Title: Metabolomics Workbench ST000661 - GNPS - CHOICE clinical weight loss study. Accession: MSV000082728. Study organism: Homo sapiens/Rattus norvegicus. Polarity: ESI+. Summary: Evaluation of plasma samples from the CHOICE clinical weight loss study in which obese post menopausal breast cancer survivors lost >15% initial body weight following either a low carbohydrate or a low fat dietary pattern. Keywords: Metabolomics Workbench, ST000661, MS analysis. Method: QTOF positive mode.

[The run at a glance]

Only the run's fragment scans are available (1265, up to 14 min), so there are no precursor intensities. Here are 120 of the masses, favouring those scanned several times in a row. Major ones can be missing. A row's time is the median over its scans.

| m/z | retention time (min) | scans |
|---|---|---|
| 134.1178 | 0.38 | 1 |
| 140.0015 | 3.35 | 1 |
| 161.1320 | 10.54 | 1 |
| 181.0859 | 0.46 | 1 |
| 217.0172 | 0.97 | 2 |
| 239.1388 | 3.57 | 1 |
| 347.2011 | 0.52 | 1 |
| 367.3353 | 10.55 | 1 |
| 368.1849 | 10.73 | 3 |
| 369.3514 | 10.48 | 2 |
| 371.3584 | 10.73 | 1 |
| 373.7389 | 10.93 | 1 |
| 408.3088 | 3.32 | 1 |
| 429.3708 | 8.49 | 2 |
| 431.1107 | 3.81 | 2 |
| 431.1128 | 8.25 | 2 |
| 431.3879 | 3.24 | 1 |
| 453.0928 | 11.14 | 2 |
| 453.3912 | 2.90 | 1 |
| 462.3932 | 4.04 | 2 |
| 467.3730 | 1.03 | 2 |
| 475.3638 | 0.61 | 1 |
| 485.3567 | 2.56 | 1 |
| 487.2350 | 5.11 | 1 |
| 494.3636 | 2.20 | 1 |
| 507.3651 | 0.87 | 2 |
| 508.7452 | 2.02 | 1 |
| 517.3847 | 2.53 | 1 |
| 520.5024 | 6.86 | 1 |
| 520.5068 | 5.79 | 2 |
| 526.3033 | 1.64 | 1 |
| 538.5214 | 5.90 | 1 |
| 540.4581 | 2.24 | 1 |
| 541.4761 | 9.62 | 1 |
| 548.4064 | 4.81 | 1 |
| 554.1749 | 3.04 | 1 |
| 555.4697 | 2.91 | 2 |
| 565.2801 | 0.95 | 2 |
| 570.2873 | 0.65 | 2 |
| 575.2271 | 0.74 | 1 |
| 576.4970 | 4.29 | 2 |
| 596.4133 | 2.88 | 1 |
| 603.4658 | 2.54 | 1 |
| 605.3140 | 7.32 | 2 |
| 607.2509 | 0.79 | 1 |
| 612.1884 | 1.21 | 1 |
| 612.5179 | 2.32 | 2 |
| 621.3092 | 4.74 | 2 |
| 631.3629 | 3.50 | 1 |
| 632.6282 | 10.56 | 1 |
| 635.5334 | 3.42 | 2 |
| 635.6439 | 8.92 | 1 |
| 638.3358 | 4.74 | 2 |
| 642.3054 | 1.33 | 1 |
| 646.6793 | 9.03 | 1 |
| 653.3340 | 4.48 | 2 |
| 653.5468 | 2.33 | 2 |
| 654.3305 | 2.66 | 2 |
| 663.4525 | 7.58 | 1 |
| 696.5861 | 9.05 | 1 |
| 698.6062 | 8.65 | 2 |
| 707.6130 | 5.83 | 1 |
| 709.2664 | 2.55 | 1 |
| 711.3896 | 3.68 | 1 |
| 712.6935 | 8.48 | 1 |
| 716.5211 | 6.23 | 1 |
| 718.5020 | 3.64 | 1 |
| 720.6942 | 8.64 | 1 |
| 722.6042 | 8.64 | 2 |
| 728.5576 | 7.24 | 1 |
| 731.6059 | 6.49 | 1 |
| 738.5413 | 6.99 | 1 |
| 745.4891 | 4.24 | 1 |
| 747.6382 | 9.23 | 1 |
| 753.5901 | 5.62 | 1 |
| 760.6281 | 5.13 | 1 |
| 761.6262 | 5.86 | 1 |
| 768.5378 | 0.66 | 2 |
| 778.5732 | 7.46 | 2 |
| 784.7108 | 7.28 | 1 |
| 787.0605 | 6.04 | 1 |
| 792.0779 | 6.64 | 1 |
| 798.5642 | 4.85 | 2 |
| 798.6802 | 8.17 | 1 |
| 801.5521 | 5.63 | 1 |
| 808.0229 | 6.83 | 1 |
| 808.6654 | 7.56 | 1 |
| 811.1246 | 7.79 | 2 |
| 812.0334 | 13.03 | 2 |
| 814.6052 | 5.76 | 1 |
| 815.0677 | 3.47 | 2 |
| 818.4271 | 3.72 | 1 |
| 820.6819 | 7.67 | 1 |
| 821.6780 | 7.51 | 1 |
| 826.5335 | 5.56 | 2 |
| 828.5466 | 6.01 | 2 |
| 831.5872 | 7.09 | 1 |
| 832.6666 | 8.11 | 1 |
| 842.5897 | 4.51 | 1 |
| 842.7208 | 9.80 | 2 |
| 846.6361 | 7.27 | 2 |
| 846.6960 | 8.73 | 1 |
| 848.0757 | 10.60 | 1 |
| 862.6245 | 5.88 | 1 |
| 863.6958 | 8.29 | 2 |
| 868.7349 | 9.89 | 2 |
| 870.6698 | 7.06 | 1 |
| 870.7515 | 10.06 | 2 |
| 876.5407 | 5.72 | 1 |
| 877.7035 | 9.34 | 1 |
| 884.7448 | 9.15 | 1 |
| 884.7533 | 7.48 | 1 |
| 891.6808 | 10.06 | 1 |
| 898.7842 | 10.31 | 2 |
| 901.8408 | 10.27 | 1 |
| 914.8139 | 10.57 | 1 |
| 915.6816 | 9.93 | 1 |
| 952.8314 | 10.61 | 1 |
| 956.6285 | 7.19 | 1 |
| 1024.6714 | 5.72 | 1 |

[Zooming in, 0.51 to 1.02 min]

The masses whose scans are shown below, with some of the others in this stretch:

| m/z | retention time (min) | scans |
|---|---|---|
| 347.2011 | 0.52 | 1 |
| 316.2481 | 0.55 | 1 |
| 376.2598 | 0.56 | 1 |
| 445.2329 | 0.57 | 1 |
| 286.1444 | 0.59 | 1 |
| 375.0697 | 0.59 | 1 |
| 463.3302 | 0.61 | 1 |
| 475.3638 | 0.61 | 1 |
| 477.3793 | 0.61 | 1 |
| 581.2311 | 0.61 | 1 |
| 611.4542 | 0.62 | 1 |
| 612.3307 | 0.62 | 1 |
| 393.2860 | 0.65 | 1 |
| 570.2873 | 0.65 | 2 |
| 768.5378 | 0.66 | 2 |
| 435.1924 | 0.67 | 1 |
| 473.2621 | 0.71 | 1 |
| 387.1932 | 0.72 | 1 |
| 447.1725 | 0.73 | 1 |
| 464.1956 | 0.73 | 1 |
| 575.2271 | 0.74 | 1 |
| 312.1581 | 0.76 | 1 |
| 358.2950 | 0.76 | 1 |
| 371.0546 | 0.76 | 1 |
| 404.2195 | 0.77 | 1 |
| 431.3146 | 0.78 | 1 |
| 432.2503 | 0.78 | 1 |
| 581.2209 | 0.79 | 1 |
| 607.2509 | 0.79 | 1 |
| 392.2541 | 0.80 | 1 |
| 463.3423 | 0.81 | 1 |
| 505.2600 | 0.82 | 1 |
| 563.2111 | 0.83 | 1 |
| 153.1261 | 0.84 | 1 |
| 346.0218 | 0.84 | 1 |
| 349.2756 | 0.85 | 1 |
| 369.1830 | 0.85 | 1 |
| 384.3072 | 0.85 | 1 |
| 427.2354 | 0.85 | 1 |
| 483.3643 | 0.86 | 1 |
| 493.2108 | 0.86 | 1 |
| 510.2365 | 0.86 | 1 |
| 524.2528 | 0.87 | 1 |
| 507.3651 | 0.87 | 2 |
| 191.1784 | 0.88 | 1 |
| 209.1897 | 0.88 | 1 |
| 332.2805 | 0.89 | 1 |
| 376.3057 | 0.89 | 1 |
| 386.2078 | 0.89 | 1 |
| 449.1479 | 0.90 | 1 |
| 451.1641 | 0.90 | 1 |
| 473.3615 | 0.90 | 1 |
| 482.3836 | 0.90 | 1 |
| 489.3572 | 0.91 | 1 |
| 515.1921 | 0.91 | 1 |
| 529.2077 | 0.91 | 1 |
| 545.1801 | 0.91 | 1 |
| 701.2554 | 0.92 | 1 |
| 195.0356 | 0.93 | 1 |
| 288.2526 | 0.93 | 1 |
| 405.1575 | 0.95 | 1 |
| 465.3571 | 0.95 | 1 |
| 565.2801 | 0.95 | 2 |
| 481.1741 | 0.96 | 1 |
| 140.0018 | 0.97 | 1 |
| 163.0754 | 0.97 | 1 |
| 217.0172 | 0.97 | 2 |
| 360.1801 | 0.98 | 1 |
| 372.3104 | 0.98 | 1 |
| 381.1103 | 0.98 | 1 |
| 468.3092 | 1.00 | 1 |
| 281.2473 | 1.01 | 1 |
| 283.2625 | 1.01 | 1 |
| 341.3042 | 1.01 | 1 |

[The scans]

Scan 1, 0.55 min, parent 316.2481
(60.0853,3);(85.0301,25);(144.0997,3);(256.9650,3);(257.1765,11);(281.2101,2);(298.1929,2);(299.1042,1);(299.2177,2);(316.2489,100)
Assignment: Ion formula C17H34NO4+; adduct and structure open. This scan alone may not settle the call.

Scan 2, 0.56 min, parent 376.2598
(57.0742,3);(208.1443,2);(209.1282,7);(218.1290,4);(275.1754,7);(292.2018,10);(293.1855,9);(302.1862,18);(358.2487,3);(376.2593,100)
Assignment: Tentatively CC(C)(C)C(=O)Nc1cc(NC(=O)C(C)(C)C)cc(NC(=O)C(C)(C)C)c1 (C21H33N3O3, [M+H]+).
Fragment ions: 208.1443 = C11H18N3O+ | 209.1282 = C11H17N2O2+ | 218.1290 = C12H16N3O+ | 275.1754 = C16H23N2O2+ | 292.2018 = C16H26N3O2+ | 293.1855 = C16H25N2O3+ | 302.1862 = C17H24N3O2+ | 358.2487 = C21H32N3O2+ | 376.2593 = C21H34N3O3+ precursor
Candidates for C21H33N3O3 [M+H]+, with the chance of each: 70% CC(C)(C)C(=O)Nc1cc(NC(=O)C(C)(C)C)cc(NC(=O)C(C)(C)C)c1 | 30% not listed

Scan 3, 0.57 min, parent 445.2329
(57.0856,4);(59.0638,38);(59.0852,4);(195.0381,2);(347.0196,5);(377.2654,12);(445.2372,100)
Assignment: Best ion formula, uncertain: C24H33N2O6+. This ion alone may not settle the call.

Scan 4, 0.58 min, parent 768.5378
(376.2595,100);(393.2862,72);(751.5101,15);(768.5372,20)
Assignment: Tentatively CC(C)(C)C(=O)Nc1cc(NC(=O)C(C)(C)C)cc(NC(=O)C(C)(C)C)c1 (C21H33N3O3, [2M+NH4]+). This ion alone may not settle the call.
Fragment ions: 376.2595 = C21H34N3O3+ | 393.2862 = C21H37N4O3+ | 751.5101 = C42H67N6O6+ | 768.5372 = C42H70N7O6+ precursor

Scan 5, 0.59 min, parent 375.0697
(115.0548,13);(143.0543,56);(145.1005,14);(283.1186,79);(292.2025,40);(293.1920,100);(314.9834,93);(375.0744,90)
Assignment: Likely inorganic or metal-containing ion. This scan alone may not settle the call.

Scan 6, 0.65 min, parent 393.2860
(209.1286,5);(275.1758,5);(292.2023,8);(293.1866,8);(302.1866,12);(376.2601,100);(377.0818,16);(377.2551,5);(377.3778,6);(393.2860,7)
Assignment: Comes out with scan 4, and together they fit one molecule, C21H33N3O3, as [2M+NH4]+ there and [M+NH4]+ here. Tentatively CC(C)(C)C(=O)Nc1cc(NC(=O)C(C)(C)C)cc(NC(=O)C(C)(C)C)c1 (C21H33N3O3, [M+NH4]+).
Fragment ions: 209.1286 = C11H17N2O2+ | 275.1758 = C16H23N2O2+ | 292.2023 = C16H26N3O2+ | 293.1866 = C16H25N2O3+ | 302.1866 = C19H26O3+• | 376.2601 = C21H34N3O3+ | 377.2551 = C20H33N4O3+ | 393.2860 = C21H37N4O3+ precursor
Candidates for C21H33N3O3 [M+NH4]+, with the chance of each: 65% CC(C)(C)C(=O)Nc1cc(NC(=O)C(C)(C)C)cc(NC(=O)C(C)(C)C)c1 | 5% N-[3,5-bis(2-methylbutanoylamino)phenyl]-2-methylbutanamide, CCC(C)C(=O)Nc1cc(NC(=O)C(C)CC)cc(NC(=O)C(C)CC)c1 | 30% not listed

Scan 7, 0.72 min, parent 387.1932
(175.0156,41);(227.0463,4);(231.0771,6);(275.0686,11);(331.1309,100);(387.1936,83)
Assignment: Best ion formula, uncertain: C21H27N2O5+. This scan alone may not settle the call.
Fragment ions: 231.0771 = C12H11N2O3+ | 331.1309 = C17H19N2O5+ | 387.1936 = C21H27N2O5+ precursor

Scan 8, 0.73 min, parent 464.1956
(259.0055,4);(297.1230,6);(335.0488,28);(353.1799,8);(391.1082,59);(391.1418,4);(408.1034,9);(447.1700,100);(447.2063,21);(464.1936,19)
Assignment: Mass differences fit NH3 to 447.1700. Ranked ion formulas (unconfirmed): C23H28F2N3O5+ 0.22. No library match.

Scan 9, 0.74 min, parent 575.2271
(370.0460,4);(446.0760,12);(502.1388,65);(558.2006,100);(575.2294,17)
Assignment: Mass differences fit NH3 to 558.2006. Ranked ion formulas (unconfirmed): C34H31N4O5+ 0.18. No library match.

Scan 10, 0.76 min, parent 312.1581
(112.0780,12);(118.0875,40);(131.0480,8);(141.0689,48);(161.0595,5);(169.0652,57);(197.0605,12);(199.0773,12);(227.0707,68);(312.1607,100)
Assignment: Likely Piperettine, O=C(C=CC=CC=Cc1ccc2c(c1)OCO2)N1CCCCC1 (C19H21NO3, [M+H]+).
Fragment ions: 118.0875 = C5H12NO2+ | 141.0689 = C11H9+ | 161.0595 = C10H9O2+ | 169.0652 = C12H9O+ | 197.0605 = C13H9O2+ | 227.0707 = C14H11O3+ | 312.1607 = C19H22NO3+ precursor
Candidates for C19H21NO3 [M+H]+, with the chance of each: 71% Piperettine, O=C(C=CC=CC=Cc1ccc2c(c1)OCO2)N1CCCCC1 | 29% not listed

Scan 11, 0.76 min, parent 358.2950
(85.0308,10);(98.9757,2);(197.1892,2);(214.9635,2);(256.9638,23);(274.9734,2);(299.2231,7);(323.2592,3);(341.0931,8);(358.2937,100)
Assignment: Best ion formula, uncertain: C20H40NO4+. This scan alone may not settle the call.

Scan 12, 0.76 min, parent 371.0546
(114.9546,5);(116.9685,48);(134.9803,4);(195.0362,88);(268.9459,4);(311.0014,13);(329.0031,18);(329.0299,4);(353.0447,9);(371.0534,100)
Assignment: Likely metal adduct ion.

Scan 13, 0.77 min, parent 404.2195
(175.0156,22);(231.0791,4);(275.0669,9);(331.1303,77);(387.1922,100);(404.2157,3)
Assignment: Likely metal adduct ion.

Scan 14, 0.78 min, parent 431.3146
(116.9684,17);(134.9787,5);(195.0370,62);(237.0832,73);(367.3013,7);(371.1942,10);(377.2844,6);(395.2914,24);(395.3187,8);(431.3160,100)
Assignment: Best ion formula, uncertain: C27H43O4+.

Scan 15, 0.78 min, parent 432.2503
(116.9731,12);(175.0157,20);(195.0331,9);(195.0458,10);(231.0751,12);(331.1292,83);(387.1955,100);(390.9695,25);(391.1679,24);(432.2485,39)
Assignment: Mass differences fit C2H7N to 387.1955. Ranked ion formulas (unconfirmed): C21H39NO6P+ 0.19. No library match.

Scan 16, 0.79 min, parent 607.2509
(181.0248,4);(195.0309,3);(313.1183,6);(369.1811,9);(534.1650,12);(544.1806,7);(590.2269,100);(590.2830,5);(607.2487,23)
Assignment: Mass differences fit NH3 to 590.2269. Ranked ion formulas (unconfirmed): C29H39N2O12+ 0.20. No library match.

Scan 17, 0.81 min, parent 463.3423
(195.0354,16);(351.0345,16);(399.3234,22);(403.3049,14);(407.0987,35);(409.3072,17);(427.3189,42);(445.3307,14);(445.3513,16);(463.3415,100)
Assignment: Ion formula C28H47O5+; adduct and structure open.

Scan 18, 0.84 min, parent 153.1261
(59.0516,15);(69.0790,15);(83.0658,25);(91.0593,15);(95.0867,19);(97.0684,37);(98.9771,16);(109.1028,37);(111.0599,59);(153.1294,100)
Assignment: Small ions: 95.0867 C7H11+. No confident formula. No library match.

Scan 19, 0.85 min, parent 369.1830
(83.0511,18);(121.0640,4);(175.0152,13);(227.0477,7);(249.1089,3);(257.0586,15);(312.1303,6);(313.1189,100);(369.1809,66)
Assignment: Best ion formula, uncertain: C21H25N2O4+. This scan alone may not settle the call.
Fragment ions: 313.1189 = C17H17N2O4+ | 369.1809 = C21H25N2O4+ precursor

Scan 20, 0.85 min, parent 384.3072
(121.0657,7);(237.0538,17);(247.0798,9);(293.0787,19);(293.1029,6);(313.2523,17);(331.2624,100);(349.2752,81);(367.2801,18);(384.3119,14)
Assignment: Best ion formula, uncertain: C22H42NO4+. This scan alone may not settle the call.
Fragment ions: 121.0657 = C8H9O+ | 313.2523 = C22H33O+ | 331.2624 = C22H35O2+ | 349.2752 = C22H37O3+ | 384.3119 = C22H42NO4+ precursor

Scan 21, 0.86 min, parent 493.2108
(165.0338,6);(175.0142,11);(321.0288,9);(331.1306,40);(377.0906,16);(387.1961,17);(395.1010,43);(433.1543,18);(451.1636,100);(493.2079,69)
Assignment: Best ion formula, uncertain: C22H39O8P2+. This ion alone may not settle the call.
Fragment ions: 321.0288 = C11H15O7P2+ | 377.0906 = C15H23O7P2+ | 395.1010 = C15H25O8P2+ | 433.1543 = C19H31O7P2+ | 451.1636 = C19H33O8P2+ | 493.2079 = C22H39O8P2+ precursor

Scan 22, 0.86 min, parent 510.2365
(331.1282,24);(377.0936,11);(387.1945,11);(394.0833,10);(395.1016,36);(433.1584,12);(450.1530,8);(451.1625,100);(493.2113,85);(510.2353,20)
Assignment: C22H42NO8P2+; most likely C22H38O8P2 as [M+NH4]+. No structure assigned. This scan alone may not settle the call.
Fragment ions: 395.1016 = C15H25O8P2+ | 451.1625 = C19H33O8P2+ | 493.2113 = C22H39O8P2+ | 510.2353 = C22H42NO8P2+ precursor

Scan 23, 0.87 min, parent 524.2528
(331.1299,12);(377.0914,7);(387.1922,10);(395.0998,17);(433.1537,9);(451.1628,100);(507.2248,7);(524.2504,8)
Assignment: No confident formula. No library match.

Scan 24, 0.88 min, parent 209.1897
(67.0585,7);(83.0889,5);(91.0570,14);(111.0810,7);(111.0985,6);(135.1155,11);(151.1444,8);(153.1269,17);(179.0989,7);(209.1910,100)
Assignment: Ion formula C14H25O+; adduct and structure open.

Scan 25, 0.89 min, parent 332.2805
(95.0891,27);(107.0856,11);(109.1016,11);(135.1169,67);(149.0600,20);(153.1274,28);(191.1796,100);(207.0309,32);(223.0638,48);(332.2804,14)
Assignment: Ion formula C18H38NO4+; adduct and structure open. This scan alone may not settle the call. Much of the strong signal is not assigned to this ion.

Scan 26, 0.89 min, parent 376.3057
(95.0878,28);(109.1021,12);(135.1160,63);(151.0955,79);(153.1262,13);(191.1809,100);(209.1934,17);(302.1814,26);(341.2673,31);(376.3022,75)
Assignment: C20H42NO5+; most likely C20H38O5 as [M+NH4]+. No structure assigned. This scan alone may not settle the call.
Fragment ions: 109.1021 = C8H13+ | 135.1160 = C10H15+ | 151.0955 = C6H15O4+ | 191.1809 = C14H23+ | 341.2673 = C20H37O4+ | 376.3022 = C20H42NO5+ precursor

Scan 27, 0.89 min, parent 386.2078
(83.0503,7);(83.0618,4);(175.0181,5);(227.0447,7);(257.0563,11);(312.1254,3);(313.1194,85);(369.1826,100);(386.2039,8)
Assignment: Best ion formula, uncertain: C19H33NO5P+.
Fragment ions: 83.0503 = C5H7O+ | 257.0563 = C11H14O5P+ | 313.1194 = C15H22O5P+ | 369.1826 = C19H30O5P+

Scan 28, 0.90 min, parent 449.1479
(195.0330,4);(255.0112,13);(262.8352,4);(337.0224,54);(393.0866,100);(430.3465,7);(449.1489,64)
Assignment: Mass differences fit C4H8 to 393.0866. Ranked ion formulas (unconfirmed): C20H25N4O6S+ 0.16. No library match.

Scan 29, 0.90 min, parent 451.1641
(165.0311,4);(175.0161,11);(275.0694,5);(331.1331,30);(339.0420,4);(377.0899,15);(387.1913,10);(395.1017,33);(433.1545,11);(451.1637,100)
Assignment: Mass differences fit H2O to 433.1545, C4H8 to 395.1017. Ranked ion formulas (unconfirmed): C19H33O8P2+ 0.49. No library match.

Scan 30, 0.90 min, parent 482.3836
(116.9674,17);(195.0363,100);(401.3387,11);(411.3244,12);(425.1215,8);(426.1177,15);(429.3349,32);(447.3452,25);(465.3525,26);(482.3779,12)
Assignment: Best ion formula, uncertain: C28H52NO5+. This scan alone may not settle the call.

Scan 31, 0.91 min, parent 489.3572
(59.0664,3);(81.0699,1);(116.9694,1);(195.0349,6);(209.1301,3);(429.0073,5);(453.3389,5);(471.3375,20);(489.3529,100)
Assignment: Mass differences fit 2 H2O to 453.3389. Small ions: 81.0699 C6H9+. No confident formula. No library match.

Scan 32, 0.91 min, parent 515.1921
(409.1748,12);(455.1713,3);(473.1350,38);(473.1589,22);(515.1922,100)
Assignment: Elutes with scan 22, and together they fit one molecule, C22H38O8P2, as [M+NH4]+ there and [M+Na]+ here. So this ion is probably C22H38NaO8P2+.

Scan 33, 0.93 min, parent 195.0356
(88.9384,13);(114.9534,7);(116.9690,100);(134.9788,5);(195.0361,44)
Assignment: Likely inorganic or metal-containing ion.

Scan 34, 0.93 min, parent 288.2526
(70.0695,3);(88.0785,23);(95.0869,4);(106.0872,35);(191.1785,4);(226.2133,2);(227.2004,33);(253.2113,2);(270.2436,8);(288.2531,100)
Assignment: Ion formula C16H34NO3+; adduct and structure open. This scan alone may not settle the call.
Fragment ions: 191.1785 = C14H23+ | 227.2004 = C14H27O2+ | 270.2436 = C16H32NO2+ | 288.2531 = C16H34NO3+ precursor

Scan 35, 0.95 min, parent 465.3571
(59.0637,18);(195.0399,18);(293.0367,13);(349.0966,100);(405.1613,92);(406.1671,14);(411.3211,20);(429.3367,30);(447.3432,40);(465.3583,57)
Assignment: Best ion formula, uncertain: C28H49O5+. This scan alone may not settle the call.

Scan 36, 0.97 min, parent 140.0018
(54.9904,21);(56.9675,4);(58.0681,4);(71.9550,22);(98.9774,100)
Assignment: Likely inorganic or metal-containing ion.

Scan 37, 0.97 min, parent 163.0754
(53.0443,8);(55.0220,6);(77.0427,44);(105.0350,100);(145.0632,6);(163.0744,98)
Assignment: Ion formula C10H11O2+; adduct and structure open. This scan alone may not settle the call. Much of the strong signal is not assigned to this ion.

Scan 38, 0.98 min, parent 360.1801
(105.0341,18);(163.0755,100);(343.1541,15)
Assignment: Tentatively Di(propylene glycol) dibenzoate, CC(COCC(C)OC(=O)c1ccccc1)OC(=O)c1ccccc1 or a related isomer (C20H22O5, [M+NH4]+).
Fragment ions: 105.0341 = C7H5O+ | 163.0755 = C10H11O2+ | 343.1541 = C20H23O5+
Candidates for C20H22O5 [M+NH4]+, with the chance of each: 40% Di(propylene glycol) dibenzoate, CC(COCC(C)OC(=O)c1ccccc1)OC(=O)c1ccccc1 | 8% 3-(3-benzoyloxypropoxy)propyl benzoate, O=C(OCCCOCCCOC(=O)c1ccccc1)c1ccccc1 | 4% 2-(2-benzoyloxypropoxy)propyl benzoate, CC(COC(=O)c1ccccc1)OCC(C)OC(=O)c1ccccc1 | 3% 2-(1-benzoyloxypropan-2-yloxy)propyl benzoate, CC(COC(=O)c1ccccc1)OC(C)COC(=O)c1ccccc1 | 45% not listed

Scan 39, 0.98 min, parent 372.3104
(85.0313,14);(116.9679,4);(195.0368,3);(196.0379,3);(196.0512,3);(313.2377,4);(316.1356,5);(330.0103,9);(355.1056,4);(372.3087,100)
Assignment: Best ion formula, uncertain: C21H42NO4+.

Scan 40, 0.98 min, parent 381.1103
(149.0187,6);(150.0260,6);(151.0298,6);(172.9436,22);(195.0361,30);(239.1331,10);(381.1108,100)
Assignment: Appears at about the same time as scan 38, and the two masses fit one molecule, C20H22O5, as [M+NH4]+ there and [M+K]+ here. That would make the ion C20H22KO5+.

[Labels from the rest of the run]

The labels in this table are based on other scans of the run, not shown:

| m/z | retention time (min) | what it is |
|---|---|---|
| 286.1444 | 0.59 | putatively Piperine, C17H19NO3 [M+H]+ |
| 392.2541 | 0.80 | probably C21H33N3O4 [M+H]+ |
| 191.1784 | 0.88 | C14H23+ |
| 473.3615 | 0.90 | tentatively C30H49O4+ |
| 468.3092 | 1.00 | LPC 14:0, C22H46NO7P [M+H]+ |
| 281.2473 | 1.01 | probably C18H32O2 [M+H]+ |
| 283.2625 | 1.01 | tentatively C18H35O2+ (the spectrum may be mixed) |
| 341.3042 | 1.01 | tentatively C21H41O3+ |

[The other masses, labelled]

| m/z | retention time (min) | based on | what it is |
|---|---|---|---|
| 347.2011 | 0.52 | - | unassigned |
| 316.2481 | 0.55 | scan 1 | probably C17H34NO4+ |
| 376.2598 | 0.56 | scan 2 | tentatively CC(C)(C)C(=O)Nc1cc(NC(=O)C(C)(C)C)cc(NC(=O)C(C)(C)C)c1, C21H33N3O3 [M+H]+, usually a lab contaminant |
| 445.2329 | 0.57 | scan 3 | tentatively C24H33N2O6+ |
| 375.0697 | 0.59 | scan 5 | probably an inorganic or metal-containing ion |
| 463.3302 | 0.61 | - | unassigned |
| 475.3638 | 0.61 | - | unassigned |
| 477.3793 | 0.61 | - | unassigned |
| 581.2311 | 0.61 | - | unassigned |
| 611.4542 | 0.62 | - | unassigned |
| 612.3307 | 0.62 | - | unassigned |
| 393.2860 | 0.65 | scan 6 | tentatively CC(C)(C)C(=O)Nc1cc(NC(=O)C(C)(C)C)cc(NC(=O)C(C)(C)C)c1, C21H33N3O3 [M+NH4]+, usually a lab contaminant |
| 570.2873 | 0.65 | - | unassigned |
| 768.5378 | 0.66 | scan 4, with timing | probably [2M+NH4]+ of the molecule that gives 393.2860 (C21H33N3O3), usually a lab contaminant |
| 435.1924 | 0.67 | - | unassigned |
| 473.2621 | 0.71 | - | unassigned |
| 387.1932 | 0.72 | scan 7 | tentatively C21H27N2O5+ |
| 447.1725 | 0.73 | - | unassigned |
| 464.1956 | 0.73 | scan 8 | unassigned |
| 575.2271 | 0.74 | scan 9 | unassigned |
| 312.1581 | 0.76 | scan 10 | likely Piperettine, C19H21NO3 [M+H]+ |
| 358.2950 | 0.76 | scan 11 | tentatively C20H40NO4+ |
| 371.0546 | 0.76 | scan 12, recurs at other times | probably a metal adduct ion (perhaps background, or a peak's tail) |
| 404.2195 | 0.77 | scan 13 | probably a metal adduct ion |
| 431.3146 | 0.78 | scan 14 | tentatively C27H43O4+ |
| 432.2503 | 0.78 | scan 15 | unassigned |
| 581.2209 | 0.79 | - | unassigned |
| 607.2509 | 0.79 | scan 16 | unassigned |
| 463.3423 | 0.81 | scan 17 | probably C28H47O5+ |
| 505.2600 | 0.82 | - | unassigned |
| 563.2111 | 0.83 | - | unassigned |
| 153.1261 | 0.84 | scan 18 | unassigned |
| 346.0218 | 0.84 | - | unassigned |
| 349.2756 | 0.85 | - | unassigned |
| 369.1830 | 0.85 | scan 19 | tentatively C21H25N2O4+ |
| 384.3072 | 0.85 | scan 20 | tentatively C22H42NO4+ |
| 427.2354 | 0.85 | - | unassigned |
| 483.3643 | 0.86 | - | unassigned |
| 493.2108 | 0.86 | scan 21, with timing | probably [M+H]+ of the molecule that gives 510.2365 (C22H38O8P2) |
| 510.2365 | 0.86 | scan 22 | probably C22H38O8P2 [M+NH4]+ |
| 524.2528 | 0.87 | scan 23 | unassigned |
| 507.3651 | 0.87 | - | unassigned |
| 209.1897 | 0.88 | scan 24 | probably C14H25O+ |
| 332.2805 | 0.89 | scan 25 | probably C18H38NO4+ (the spectrum may be mixed) |
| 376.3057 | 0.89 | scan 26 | probably C20H38O5 [M+NH4]+ |
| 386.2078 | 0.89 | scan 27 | tentatively C19H33NO5P+ |
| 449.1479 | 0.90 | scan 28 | unassigned |
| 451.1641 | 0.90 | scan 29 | unassigned |
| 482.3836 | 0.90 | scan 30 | tentatively C28H52NO5+ |
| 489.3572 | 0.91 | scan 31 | unassigned |
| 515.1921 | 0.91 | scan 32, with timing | probably [M+Na]+ of the molecule that gives 510.2365 (C22H38O8P2) |
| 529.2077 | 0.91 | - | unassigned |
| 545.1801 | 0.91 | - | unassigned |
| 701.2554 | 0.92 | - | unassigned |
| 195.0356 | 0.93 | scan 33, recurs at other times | probably an inorganic or metal-containing ion (perhaps background, or a peak's tail) |
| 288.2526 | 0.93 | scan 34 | probably C16H34NO3+ |
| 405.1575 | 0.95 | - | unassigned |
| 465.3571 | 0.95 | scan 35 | tentatively C28H49O5+ |
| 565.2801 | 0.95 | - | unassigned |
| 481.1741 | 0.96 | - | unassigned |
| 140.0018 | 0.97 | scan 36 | probably an inorganic or metal-containing ion |
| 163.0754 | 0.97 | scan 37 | probably C10H11O2+ (the spectrum may be mixed) |
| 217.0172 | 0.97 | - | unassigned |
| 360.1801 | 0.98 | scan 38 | tentatively Di(propylene glycol) dibenzoate or an isomer, C20H22O5 [M+NH4]+, usually a lab contaminant |
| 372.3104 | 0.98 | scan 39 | tentatively C21H42NO4+ |
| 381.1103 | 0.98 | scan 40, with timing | probably [M+K]+ of the molecule that gives 360.1801 (tentatively Di(propylene glycol) dibenzoate or an isomer), usually a lab contaminant |

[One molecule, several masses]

- At 0.65 min, 2 masses probably come from one molecule, tentatively CC(C)(C)C(=O)Nc1cc(NC(=O)C(C)(C)C)cc(NC(=O)C(C)(C)C)c1 (C21H33N3O3), usually a lab contaminant: 393.2860 [M+NH4]+ and 768.5378 [2M+NH4]+.
- At 0.86 min, 3 masses probably come from one molecule, C22H38O8P2: 510.2365 [M+NH4]+, 493.2108 [M+H]+ and 515.1921 [M+Na]+.
- At 0.98 min, 2 masses probably come from one molecule, tentatively Di(propylene glycol) dibenzoate or an isomer (C20H22O5), usually a lab contaminant: 360.1801 [M+NH4]+ and 381.1103 [M+K]+.